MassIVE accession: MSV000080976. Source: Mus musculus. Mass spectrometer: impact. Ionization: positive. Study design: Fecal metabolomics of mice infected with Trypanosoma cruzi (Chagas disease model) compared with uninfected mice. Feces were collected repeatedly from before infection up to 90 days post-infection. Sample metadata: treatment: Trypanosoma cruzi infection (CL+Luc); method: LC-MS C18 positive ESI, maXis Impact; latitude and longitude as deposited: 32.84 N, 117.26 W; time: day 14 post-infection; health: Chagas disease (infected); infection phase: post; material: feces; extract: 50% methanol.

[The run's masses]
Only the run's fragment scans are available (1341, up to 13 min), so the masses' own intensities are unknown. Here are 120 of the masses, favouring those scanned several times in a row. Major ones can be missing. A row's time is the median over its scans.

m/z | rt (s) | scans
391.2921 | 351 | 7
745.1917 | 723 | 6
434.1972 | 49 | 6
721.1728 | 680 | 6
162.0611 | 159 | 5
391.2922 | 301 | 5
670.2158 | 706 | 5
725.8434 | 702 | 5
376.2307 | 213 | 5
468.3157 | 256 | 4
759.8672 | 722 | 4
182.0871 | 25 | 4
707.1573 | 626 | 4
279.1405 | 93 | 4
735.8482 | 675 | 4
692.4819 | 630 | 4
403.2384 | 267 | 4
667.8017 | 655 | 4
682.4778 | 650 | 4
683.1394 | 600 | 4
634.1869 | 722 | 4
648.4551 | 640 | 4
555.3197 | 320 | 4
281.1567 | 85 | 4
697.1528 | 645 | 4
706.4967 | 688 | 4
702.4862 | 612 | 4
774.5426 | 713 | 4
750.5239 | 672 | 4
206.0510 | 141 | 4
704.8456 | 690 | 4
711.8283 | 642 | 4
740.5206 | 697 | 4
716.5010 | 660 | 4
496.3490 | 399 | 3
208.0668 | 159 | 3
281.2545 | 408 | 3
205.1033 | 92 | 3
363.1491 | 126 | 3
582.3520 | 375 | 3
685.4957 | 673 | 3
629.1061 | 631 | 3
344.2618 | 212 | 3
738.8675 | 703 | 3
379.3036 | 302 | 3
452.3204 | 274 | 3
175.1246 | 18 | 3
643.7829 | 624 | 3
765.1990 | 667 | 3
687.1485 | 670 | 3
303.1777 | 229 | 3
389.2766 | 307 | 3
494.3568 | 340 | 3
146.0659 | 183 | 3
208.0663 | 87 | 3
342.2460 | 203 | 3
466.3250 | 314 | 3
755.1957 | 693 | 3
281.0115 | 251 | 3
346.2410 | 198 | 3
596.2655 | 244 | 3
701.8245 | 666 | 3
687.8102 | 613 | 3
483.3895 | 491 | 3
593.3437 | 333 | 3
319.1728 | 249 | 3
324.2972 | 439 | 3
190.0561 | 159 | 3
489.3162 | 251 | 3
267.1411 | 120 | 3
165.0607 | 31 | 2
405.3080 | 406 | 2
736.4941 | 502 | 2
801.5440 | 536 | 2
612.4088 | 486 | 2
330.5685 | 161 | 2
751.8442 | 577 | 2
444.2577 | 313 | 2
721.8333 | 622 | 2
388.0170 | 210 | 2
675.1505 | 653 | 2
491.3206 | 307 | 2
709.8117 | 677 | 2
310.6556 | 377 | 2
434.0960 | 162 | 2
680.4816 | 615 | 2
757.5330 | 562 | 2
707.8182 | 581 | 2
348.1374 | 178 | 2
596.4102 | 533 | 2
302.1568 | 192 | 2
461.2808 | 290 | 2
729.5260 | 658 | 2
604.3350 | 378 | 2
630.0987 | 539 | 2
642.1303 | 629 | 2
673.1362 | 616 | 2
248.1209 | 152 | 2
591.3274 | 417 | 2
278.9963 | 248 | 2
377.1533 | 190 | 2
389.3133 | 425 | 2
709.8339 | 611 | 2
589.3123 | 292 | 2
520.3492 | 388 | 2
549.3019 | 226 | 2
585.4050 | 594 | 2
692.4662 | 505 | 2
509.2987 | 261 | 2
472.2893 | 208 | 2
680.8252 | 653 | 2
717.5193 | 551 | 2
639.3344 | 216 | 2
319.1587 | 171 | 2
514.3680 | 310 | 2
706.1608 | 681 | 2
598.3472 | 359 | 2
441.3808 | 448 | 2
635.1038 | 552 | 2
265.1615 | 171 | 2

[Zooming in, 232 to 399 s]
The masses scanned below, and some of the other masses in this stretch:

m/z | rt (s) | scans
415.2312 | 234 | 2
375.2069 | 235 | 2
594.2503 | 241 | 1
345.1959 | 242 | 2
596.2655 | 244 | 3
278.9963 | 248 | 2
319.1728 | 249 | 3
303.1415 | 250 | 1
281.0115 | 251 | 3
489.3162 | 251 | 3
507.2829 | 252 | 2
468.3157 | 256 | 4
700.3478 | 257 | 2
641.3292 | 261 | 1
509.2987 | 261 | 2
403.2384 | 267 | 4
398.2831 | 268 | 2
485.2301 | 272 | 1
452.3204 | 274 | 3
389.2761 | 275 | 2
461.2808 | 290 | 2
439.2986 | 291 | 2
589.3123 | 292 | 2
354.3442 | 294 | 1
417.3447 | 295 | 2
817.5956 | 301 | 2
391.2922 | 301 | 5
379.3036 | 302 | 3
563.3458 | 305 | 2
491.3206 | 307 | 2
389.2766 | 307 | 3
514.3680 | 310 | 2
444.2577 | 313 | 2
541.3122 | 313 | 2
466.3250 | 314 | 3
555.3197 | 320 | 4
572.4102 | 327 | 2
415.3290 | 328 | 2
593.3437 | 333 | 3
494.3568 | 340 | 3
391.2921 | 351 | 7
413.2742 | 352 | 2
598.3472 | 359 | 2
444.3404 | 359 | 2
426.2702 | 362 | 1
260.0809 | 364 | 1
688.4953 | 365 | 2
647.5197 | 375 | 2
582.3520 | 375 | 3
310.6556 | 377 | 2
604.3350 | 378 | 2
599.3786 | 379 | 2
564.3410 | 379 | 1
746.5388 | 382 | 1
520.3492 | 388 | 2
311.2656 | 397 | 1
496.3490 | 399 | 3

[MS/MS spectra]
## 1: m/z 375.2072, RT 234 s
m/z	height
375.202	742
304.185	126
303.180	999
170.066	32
Ion formula probably C19H27N4O4+. This scan alone may not settle the call.

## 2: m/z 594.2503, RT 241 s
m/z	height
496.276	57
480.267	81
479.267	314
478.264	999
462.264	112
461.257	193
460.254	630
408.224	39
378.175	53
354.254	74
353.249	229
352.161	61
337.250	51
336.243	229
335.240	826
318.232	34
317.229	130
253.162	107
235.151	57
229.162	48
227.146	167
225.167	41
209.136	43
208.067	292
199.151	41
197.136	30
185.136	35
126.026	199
Likely formula C26H43NO10S2 ([M+H]+, ion C26H44NO10S2+). Class: Steroids and steroid derivatives.
Annotated peaks:
  208.067: C7H14NO4S+
  209.136: C13H21S+
  353.249: C24H33O2+
  378.175: C20H28NO4S+
  496.276: C26H42NO6S+ loss of H2O4S

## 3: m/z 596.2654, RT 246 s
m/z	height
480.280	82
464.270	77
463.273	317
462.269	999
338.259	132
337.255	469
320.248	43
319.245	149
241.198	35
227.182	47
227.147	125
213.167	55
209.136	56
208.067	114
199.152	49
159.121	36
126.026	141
[M+H]+ of C26H45NO10S2; a weak lead is 3-Sulfocholyltaurine, CC(CCC(=O)NCCS(=O)(=O)O)C1CCC2C3C(O)CC4CC(OS(=O)(=O)O)CCC4(C)C3CC(O)C12C or something close to it. Class: Steroids and steroid derivatives.
Structure candidates for C26H45NO10S2 [M+H]+, most likely first:
  3-Sulfocholyltaurine, CC(CCC(=O)NCCS(=O)(=O)O)C1CCC2C3C(O)CC4CC(OS(=O)(=O)O)CCC4(C)C3CC(O)C12C (0.40)
  CC(CCC(=O)NCCS(=O)(=O)O)C1CCC2C3C(OS(=O)(=O)O)CC4CC(O)CCC4(C)C3CC(O)C12C (0.13)
  CC(CCC(=O)NCCS(=O)(=O)O)C1CCC2C3C(OS(=O)(=O)O)C(O)C4CC(O)CCC4(C)C3CCC12C (0.06)
  something else (0.41)
Annotated peaks:
  199.152: C12H23S+
  208.067: C7H14NO4S+
  213.167: C13H25S+

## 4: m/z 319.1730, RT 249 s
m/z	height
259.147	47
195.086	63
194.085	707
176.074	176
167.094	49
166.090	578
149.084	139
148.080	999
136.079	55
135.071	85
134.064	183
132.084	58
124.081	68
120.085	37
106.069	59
Tentative formulas, best first: C14H27N2O4S+ 0.16.

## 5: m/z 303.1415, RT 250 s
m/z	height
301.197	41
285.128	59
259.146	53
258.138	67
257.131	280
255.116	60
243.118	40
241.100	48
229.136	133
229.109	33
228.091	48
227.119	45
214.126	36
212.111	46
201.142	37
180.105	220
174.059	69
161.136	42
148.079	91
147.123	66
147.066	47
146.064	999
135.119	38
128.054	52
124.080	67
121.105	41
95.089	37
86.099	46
Ion formula probably C13H23N2O4S+. This scan alone may not settle the call.
Annotated peaks:
  128.054: C6H10NS+
  146.064: C6H12NOS+
  148.079: C6H14NOS+
  161.136: C9H21S+
  174.059: C7H12NO2S+
  180.105: C7H18NO2S+
  212.111: C11H18NOS+ loss of C2H5NO3
  229.136: C11H21N2OS+ loss of C2H2O3
  241.100: C11H17N2O2S+ loss of C2H6O2
  255.116: C12H19N2O2S+ loss of CH4O2
  257.131: C12H21N2O2S+ loss of CH2O2
  285.128: C13H21N2O3S+ loss of H2O

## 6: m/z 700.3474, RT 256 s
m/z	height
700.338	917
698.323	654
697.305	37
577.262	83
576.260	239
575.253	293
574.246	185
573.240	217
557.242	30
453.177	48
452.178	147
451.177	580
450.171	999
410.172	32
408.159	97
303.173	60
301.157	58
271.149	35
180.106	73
Unassigned.

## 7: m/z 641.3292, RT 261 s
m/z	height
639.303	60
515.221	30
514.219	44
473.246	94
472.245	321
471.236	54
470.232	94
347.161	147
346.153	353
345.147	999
Tentative formulas, best first: C29H50N2NaO12+ 0.09.

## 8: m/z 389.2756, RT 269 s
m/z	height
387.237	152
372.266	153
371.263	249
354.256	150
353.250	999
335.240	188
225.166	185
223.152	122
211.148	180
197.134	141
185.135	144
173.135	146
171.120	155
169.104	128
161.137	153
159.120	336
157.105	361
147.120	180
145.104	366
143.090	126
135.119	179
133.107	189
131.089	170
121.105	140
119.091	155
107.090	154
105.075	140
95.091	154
Mass differences fit H2O to 371.263.

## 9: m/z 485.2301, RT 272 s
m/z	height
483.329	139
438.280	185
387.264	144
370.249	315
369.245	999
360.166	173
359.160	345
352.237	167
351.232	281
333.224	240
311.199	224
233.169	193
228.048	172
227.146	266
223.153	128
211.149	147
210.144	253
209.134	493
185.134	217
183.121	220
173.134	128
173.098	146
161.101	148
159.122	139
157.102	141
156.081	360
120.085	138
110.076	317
Ion formula probably C24H38O8P+.

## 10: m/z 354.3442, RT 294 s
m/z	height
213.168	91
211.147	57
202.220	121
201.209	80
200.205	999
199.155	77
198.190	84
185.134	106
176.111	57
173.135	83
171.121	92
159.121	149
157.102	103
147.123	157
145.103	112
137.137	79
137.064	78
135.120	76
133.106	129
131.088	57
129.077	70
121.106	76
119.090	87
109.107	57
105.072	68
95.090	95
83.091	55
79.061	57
No annotation.

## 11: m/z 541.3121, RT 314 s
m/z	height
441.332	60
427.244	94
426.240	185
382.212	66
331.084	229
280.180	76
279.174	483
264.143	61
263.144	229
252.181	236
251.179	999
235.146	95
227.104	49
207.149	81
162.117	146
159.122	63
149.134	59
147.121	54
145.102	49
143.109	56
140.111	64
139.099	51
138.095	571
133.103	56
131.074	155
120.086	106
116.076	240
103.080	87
Unassigned.

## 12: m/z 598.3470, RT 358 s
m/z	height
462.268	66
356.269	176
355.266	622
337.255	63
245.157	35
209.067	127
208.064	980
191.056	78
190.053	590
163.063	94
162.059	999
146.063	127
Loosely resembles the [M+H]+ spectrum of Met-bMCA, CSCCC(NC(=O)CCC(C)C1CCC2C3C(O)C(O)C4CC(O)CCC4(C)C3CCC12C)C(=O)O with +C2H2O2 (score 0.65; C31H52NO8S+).

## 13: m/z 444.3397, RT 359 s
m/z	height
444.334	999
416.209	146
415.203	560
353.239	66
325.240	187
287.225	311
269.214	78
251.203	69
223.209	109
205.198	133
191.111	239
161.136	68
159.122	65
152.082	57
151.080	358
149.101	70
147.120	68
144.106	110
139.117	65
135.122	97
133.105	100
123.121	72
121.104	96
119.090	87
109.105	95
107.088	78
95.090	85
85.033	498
Not annotated.

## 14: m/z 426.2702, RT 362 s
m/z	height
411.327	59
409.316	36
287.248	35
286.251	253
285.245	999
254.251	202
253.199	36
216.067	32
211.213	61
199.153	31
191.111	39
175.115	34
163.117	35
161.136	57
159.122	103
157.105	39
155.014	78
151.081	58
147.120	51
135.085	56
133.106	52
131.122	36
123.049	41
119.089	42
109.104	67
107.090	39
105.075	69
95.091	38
Ion formula probably C26H36NO4+. This scan alone may not settle the call.

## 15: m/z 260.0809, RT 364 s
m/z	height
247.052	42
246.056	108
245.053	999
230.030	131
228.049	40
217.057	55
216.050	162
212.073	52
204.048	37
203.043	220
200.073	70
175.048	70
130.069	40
Tentative formulas, best first: C11H18NO2S2+ 0.12.

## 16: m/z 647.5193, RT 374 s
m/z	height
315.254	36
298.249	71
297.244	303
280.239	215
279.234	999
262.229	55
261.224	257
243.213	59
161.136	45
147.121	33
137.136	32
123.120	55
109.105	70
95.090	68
Ion formula probably C36H71O9+.
Annotated peaks:
  243.213: C18H27+
  261.224: C18H29O+
  279.234: C18H31O2+
  297.244: C18H33O3+

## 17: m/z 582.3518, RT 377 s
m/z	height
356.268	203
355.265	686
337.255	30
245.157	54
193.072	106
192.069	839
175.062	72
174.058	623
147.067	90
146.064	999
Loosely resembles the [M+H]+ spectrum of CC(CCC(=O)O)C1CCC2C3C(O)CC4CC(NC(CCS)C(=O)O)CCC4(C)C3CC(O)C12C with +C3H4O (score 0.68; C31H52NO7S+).

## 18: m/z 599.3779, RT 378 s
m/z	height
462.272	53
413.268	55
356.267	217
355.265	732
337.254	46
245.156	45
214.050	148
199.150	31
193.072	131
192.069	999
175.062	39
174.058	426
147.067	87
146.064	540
Likely formula C34H47NO7 ([M+NH4]+, ion C34H51N2O7+). Class: Steroids and steroid derivatives. This scan alone may not settle the call.
Structure candidates for C34H47NO7 [M+NH4]+, most likely first:
  CC(CCC(=O)O)C1CCC2C3C(O)CC4CC(OC(=O)CC5C(=O)Nc6ccccc65)CCC4(C)C3CC(O)C12C (in silico) (0.12)
  something else (0.88)
Annotated peaks:
  214.050: C12H8NO3+
  245.156: C16H21O2+
  337.254: C24H33O+
  355.265: C24H35O2+

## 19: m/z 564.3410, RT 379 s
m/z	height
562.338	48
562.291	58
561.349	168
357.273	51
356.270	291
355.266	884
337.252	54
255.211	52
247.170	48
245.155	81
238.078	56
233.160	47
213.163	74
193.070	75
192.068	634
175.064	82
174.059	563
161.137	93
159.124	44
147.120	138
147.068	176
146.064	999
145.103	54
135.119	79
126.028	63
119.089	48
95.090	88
Elutes with scan 18, and the two masses fit one molecule, C34H47NO7, as [M+NH4]+ there and [M+H-H2O]+ here. From this scan alone: Not annotated.

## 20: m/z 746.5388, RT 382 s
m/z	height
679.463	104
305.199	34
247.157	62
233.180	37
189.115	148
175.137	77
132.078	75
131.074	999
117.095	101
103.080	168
Ion formula probably C36H76NO14+.
Annotated peaks:
  247.157: C12H23O5+
  679.463: C35H67O12+

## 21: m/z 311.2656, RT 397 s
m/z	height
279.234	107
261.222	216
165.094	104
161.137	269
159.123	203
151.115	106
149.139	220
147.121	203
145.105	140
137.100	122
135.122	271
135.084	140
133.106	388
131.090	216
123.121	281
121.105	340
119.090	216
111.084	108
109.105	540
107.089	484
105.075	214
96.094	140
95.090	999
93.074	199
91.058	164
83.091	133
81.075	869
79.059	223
No annotation.

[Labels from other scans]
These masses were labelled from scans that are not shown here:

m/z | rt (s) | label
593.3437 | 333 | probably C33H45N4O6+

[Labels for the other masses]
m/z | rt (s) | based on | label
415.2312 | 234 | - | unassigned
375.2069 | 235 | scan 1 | tentatively C19H27N4O4+
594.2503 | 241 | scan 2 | probably C26H43NO10S2 [M+H]+
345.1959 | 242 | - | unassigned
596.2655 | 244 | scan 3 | tentatively 3-Sulfocholyltaurine or an isomer, C26H45NO10S2 [M+H]+
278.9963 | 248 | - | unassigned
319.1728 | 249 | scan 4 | unassigned
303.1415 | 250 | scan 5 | tentatively C13H23N2O4S+
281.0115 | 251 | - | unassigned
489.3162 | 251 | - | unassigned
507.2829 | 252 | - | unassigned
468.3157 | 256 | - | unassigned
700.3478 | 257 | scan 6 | unassigned
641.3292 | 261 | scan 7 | unassigned
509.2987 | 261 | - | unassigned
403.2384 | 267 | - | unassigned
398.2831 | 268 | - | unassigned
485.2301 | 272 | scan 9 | tentatively C24H38O8P+
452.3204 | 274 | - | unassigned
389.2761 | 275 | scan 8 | unassigned
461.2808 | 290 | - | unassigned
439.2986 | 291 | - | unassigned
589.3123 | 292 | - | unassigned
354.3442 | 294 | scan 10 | unassigned
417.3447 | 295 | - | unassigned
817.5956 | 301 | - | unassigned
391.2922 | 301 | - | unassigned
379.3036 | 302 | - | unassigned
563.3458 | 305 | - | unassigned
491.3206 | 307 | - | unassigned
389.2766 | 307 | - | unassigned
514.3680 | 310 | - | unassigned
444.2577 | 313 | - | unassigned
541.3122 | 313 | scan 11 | unassigned
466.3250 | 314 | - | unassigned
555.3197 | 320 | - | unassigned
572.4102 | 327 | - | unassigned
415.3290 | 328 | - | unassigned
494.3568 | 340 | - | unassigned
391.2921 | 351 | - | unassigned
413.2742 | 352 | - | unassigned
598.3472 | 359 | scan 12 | unassigned
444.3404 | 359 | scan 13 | unassigned
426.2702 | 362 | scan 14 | tentatively C26H36NO4+
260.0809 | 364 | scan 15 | unassigned
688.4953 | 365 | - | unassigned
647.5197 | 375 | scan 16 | tentatively C36H71O9+
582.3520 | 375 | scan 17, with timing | probably [M+H]+ of the molecule that gives 599.3786 (C34H47NO7)
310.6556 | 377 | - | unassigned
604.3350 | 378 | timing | probably [M+Na]+ of the molecule that gives 599.3786 (C34H47NO7)
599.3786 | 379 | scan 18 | probably C34H47NO7 [M+NH4]+
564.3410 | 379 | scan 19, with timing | probably [M+H-H2O]+ of the molecule that gives 599.3786 (C34H47NO7)
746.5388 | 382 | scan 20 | tentatively C36H76NO14+
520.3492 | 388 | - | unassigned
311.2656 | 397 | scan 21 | unassigned
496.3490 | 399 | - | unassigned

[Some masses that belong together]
- At 379 s, 4 masses probably come from one molecule, C34H47NO7: 599.3786 [M+NH4]+, 582.3520 [M+H]+, 604.3350 [M+Na]+ and 564.3410 [M+H-H2O]+.